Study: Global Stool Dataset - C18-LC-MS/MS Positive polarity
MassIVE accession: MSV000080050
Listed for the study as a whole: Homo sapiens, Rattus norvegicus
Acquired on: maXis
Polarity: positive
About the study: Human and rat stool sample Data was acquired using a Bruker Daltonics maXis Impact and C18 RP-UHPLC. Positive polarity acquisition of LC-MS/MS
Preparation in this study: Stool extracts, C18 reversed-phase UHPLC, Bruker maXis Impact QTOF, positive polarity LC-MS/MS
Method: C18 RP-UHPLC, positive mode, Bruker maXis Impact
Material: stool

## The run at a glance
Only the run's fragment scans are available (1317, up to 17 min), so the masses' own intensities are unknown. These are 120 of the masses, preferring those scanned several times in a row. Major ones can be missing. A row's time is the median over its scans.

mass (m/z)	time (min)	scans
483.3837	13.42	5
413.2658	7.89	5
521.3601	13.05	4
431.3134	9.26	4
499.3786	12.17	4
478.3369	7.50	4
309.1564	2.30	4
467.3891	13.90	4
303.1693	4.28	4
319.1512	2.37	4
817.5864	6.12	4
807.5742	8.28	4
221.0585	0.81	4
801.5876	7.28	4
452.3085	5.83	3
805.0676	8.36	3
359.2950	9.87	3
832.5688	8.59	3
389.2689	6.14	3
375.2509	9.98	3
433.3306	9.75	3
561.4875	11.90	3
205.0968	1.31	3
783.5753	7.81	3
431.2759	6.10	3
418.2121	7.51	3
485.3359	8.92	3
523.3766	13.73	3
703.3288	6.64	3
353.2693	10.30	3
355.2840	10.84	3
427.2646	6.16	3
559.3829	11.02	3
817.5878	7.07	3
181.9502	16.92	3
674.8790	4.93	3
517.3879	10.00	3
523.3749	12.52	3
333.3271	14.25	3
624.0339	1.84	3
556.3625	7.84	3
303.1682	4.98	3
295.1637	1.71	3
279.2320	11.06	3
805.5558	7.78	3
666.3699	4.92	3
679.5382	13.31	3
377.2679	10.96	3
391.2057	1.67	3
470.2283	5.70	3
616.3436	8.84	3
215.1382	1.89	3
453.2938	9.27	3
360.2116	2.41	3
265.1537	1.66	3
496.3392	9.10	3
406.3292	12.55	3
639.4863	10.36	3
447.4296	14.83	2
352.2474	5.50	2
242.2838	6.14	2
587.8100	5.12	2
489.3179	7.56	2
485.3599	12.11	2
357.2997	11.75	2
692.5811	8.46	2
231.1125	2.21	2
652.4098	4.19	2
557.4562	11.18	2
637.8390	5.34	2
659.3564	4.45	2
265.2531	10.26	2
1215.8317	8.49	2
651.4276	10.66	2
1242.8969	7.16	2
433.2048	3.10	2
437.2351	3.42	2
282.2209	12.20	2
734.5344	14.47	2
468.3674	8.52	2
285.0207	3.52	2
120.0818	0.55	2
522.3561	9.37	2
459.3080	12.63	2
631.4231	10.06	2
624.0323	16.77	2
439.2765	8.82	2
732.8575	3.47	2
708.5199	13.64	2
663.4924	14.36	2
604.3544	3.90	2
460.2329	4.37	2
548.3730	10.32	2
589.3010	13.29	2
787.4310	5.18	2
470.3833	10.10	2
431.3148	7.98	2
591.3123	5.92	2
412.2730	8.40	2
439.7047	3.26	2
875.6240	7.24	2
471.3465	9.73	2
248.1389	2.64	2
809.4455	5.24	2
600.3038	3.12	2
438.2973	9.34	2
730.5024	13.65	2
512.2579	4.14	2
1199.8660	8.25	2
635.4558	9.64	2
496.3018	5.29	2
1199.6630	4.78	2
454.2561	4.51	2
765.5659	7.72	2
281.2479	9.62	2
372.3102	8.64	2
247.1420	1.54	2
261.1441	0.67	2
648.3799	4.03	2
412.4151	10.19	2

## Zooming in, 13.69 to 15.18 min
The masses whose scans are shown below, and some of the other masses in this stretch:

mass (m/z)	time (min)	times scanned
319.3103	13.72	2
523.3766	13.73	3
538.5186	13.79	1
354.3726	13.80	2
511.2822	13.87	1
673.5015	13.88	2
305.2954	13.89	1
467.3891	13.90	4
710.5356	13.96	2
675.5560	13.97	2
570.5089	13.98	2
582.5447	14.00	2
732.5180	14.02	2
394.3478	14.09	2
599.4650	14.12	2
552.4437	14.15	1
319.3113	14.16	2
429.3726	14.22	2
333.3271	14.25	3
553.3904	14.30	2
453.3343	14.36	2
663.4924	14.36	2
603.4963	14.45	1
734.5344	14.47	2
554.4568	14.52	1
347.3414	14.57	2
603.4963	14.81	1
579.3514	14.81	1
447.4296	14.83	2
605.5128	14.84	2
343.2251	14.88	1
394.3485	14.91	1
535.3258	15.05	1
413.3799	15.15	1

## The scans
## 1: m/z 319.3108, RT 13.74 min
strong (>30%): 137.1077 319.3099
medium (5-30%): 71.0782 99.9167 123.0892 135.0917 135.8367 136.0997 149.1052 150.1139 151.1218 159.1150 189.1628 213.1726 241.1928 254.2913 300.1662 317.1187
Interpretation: Ion C21H39N2+, likely [M+H]+ of C21H38N2; structure open.

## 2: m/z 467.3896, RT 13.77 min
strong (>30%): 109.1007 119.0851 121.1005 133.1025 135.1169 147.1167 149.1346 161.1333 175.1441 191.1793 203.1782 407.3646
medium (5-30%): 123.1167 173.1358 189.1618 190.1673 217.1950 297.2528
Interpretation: Ion formula C32H51O2+; adduct and structure open. Likely class: Prenol lipids.
Annotated peaks: 109.1007 = C8H13+; 119.0851 = C9H11+; 121.1005 = C9H13+; 123.1167 = C9H15+; 135.1169 = C10H15+; 147.1167 = C11H15+; 191.1793 = C14H23+; 203.1782 = C15H23+; 217.1950 = C16H25+; 407.3646 = C30H47+ (loss of C2H4O2)

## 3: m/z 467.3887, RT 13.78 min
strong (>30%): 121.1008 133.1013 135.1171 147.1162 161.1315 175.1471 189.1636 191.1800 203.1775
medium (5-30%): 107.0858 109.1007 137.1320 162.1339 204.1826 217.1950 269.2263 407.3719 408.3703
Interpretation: Ion formula C32H51O2+; adduct and structure open. Likely class: Prenol lipids.
Annotated peaks: 107.0858 = C8H11+; 109.1007 = C8H13+; 121.1008 = C9H13+; 133.1013 = C10H13+; 135.1171 = C10H15+; 137.1320 = C10H17+; 147.1162 = C11H15+; 161.1315 = C12H17+; 175.1471 = C13H19+; 189.1636 = C14H21+; 191.1800 = C14H23+; 217.1950 = C16H25+; 269.2263 = C20H29+ (loss of C12H22O2)

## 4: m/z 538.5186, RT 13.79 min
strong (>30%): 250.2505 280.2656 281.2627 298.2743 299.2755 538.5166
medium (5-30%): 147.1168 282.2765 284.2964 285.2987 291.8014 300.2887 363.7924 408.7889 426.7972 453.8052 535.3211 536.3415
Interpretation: Tentative composition C34H68NO3+. Some main peaks are unassigned, so the spectrum may be mixed.

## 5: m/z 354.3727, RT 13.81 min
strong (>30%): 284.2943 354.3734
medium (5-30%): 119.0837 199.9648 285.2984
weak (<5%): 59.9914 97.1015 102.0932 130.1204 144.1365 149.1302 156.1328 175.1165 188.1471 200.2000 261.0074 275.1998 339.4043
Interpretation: Tentatively N-undecyldodecanamide, CCCCCCCCCCCNC(=O)CCCCCCCCCCC or a related isomer (C23H47NO, [M+H]+).
Annotated peaks: 97.1015 = C7H13+; 200.2000 = C12H26NO+ (loss of C11H22); 284.2943 = C18H38NO+ (loss of C5H10); 354.3734 = C23H48NO+ precursor

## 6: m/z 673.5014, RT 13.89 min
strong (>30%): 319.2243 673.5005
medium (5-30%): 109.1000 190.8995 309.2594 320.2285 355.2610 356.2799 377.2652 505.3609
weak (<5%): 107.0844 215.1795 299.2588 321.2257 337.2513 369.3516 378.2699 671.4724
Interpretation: Small ions: 109.1000 C8H13+, 107.0844 C8H11+.

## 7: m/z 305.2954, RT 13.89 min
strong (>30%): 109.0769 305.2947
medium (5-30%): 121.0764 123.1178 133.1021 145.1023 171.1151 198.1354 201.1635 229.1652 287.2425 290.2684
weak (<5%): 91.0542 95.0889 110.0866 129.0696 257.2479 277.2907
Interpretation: Small ions: 91.0542 C7H7+.

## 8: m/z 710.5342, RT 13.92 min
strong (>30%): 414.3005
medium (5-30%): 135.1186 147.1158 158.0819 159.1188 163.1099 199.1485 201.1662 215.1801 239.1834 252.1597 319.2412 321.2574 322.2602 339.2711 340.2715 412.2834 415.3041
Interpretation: Ion C44H72NO6+, likely [M+H]+ of C44H71NO6; structure open.
Annotated peaks: 147.1158 = C11H15+; 199.1485 = C15H19+; 252.1597 = C14H22NO3+; 319.2412 = C24H31+; 321.2574 = C24H33+; 412.2834 = C26H38NO3+; 414.3005 = C26H40NO3+
Ranked candidates for C44H71NO6 [M+H]+: CCC=CCC=CCC=CCCCCCCCC(=O)OC1CCC2(C)C(CCC3C2CC(O)C2(C)C(C(C)CCC(=O)NCC(=O)O)CCC32)C1: 0.37; not listed: 0.63

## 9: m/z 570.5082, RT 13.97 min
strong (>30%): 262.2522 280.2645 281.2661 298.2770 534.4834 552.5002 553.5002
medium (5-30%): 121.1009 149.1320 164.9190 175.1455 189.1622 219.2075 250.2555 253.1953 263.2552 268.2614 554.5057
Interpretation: Ion formula C34H68NO5+; adduct and structure open. This scan alone may not settle the call.

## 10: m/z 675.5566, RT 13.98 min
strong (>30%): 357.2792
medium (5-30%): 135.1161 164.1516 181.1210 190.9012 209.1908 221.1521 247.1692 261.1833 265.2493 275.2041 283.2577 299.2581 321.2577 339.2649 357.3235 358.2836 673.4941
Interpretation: Tentative composition C42H75O6+.
Annotated peaks: 135.1161 = C10H15+; 181.1210 = C11H17O2+; 221.1521 = C14H21O2+; 247.1692 = C16H23O2+; 261.1833 = C17H25O2+; 299.2581 = C18H35O3+; 321.2577 = C24H33+; 357.2792 = C24H37O2+

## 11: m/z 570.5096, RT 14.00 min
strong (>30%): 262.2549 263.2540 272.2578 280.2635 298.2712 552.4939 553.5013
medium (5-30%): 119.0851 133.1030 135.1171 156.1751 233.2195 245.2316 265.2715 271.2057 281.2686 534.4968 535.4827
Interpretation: Tentatively the lipid Cer 34:1;O4 (C34H67NO5, [M+H]+).

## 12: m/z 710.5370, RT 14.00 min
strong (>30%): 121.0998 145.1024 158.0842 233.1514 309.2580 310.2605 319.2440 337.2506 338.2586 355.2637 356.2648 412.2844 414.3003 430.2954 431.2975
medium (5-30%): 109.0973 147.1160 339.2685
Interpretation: Tentative composition C44H72NO6+. This scan alone may not settle the call.
Annotated peaks: 147.1160 = C11H15+; 309.2580 = C23H33+; 337.2506 = C24H33O+; 338.2586 = C24H34O+•; 339.2685 = C24H35O+; 355.2637 = C24H35O2+; 412.2844 = C26H38NO3+; 414.3003 = C26H40NO3+; 430.2954 = C26H40NO4+
Ranked candidates for C44H71NO6 [M+H]+: CCC=CCC=CCC=CCCCCCCCC(=O)OC1CCC2(C)C(CCC3C2CC(O)C2(C)C(C(C)CCC(=O)NCC(=O)O)CCC32)C1: 0.23; not listed: 0.77

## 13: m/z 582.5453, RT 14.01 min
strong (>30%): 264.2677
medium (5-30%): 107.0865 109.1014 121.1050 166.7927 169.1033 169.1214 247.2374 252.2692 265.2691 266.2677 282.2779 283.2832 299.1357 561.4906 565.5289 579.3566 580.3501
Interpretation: Likely the lipid Cer 36:1;O3 (C36H71NO4, [M+H]+).
Annotated peaks: 109.1014 = C8H13+; 169.1214 = C10H17O2+; 252.2692 = C17H34N+; 264.2677 = C18H34N+; 282.2779 = C18H36NO+

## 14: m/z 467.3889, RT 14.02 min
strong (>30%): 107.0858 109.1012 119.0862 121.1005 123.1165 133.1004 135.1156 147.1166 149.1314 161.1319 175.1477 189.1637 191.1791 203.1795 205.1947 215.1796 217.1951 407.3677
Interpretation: Ion formula C32H51O2+; adduct and structure open. Likely class: Prenol lipids.
Annotated peaks: 107.0858 = C8H11+; 109.1012 = C8H13+; 119.0862 = C9H11+; 121.1005 = C9H13+; 123.1165 = C9H15+; 133.1004 = C10H13+; 135.1156 = C10H15+; 147.1166 = C11H15+; 149.1314 = C11H17+; 161.1319 = C12H17+; 175.1477 = C13H19+; 189.1637 = C14H21+; 191.1791 = C14H23+; 203.1795 = C15H23+; 205.1947 = C15H25+; 215.1796 = C16H23+; 217.1951 = C16H25+; 407.3677 = C30H47+ (loss of C2H4O2)

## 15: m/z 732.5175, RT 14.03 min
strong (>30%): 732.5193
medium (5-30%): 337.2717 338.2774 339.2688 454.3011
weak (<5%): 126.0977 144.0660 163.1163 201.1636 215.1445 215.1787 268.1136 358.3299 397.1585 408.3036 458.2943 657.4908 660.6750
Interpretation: Comes out with scan 8, and the two masses fit one molecule, C44H71NO6, as [M+H]+ there and [M+Na]+ here. Without that clue: Small ions: 144.0660 C6H10NO3+.

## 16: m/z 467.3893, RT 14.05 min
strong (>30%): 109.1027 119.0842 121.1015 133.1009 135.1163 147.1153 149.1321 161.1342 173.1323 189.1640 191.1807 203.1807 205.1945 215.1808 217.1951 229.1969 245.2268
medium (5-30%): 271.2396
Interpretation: Ion formula C32H51O2+; adduct and structure open. This scan alone may not settle the call.

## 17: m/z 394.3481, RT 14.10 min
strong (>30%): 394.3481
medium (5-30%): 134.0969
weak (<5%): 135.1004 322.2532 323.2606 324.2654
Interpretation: Likely DODPA, CC(C)(C)CC(C)(C)c1ccc(Nc2ccc(C(C)(C)CC(C)(C)C)cc2)cc1 (C28H43N, [M+H]+). Likely class: Benzene and substituted derivatives.
Annotated peaks: 134.0969 = C9H12N+; 322.2532 = C23H32N+ (*C(C)(C)c1ccc(Nc2ccc(C(C)(C)CC(C)(C)C)cc2)cc1); 323.2606 = C23H33N+•; 394.3481 = C28H44N+ precursor
Ranked candidates for C28H43N [M+H]+: DODPA, CC(C)(C)CC(C)(C)c1ccc(Nc2ccc(C(C)(C)CC(C)(C)C)cc2)cc1: 0.71; CCCCCC(C)(C)c1ccc(Nc2ccc(C(C)(C)CCCCC)cc2)cc1: 0.12; CCC(C)(C)C(C)(C)c1ccc(Nc2ccc(C(C)(C)C(C)(C)CC)cc2)cc1: 0.04; not listed: 0.13

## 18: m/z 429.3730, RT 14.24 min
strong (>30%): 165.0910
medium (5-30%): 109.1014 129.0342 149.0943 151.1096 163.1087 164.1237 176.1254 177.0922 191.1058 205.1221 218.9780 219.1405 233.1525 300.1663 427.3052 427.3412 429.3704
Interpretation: Tentative composition C29H49O2+.

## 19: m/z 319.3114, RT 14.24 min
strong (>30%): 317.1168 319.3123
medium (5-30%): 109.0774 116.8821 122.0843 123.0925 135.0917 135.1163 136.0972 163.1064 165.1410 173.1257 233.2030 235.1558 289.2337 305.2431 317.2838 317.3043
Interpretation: Small ions: 135.1163 C10H15+, 135.0917 C8H11N2+.

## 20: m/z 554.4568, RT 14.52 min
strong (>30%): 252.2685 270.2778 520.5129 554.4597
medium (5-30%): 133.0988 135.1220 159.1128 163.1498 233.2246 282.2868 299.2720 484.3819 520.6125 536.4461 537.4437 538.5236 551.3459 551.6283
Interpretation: Neutral losses: H2O to 536.4461.

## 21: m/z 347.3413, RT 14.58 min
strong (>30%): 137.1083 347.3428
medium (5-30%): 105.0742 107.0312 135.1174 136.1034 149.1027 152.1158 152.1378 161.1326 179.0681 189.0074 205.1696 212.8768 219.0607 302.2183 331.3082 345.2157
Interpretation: Small ions: 161.1326 C12H17+, 135.1174 C10H15+.

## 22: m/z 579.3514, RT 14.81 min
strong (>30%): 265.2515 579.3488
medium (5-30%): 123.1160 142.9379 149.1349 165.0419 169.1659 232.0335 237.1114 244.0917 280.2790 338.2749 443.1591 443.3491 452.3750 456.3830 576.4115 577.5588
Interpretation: Small ions: 123.1160 C9H15+.

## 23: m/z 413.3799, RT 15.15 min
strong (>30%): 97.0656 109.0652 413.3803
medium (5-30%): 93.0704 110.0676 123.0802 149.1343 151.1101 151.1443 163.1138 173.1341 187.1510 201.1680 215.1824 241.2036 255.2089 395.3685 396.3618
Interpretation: Neutral losses: H2O to 395.3685. Small ions: 123.0802 C8H11O+, 109.0652 C7H9O+, 93.0704 C7H9+.

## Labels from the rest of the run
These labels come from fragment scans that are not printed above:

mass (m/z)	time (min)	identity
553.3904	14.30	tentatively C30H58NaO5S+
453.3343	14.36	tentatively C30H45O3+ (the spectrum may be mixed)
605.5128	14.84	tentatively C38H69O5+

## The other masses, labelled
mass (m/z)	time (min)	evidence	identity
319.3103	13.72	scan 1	probably C21H38N2 [M+H]+
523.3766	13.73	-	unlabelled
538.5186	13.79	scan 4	tentatively C34H68NO3+ (the spectrum may be mixed)
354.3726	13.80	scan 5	tentatively N-undecyldodecanamide or an isomer, C23H47NO [M+H]+
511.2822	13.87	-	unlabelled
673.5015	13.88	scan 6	unlabelled
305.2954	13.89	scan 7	unlabelled
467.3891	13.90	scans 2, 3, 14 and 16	C32H51O2+
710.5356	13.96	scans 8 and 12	probably C44H71NO6 [M+H]+
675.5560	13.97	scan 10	tentatively C42H75O6+
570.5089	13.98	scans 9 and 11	tentatively Cer 34:1;O4, C34H67NO5 [M+H]+
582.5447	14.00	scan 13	likely Cer 36:1;O3, C36H71NO4 [M+H]+
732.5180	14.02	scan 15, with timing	probably [M+Na]+ of the molecule that gives 710.5356 (C44H71NO6)
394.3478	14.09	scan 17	likely DODPA, C28H43N [M+H]+, usually a lab contaminant
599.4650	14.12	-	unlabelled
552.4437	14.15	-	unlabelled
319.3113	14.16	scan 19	unlabelled
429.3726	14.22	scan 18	tentatively C29H49O2+
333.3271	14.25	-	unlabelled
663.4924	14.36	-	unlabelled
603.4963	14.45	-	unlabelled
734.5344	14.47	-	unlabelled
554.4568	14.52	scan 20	unlabelled
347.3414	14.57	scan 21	unlabelled
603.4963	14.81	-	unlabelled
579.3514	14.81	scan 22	unlabelled
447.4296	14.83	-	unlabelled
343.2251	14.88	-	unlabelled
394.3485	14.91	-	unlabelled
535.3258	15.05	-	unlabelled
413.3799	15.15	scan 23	unlabelled

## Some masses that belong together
- At 13.96 min, 2 masses probably come from one molecule, C44H71NO6: 710.5356 [M+H]+ and 732.5180 [M+Na]+.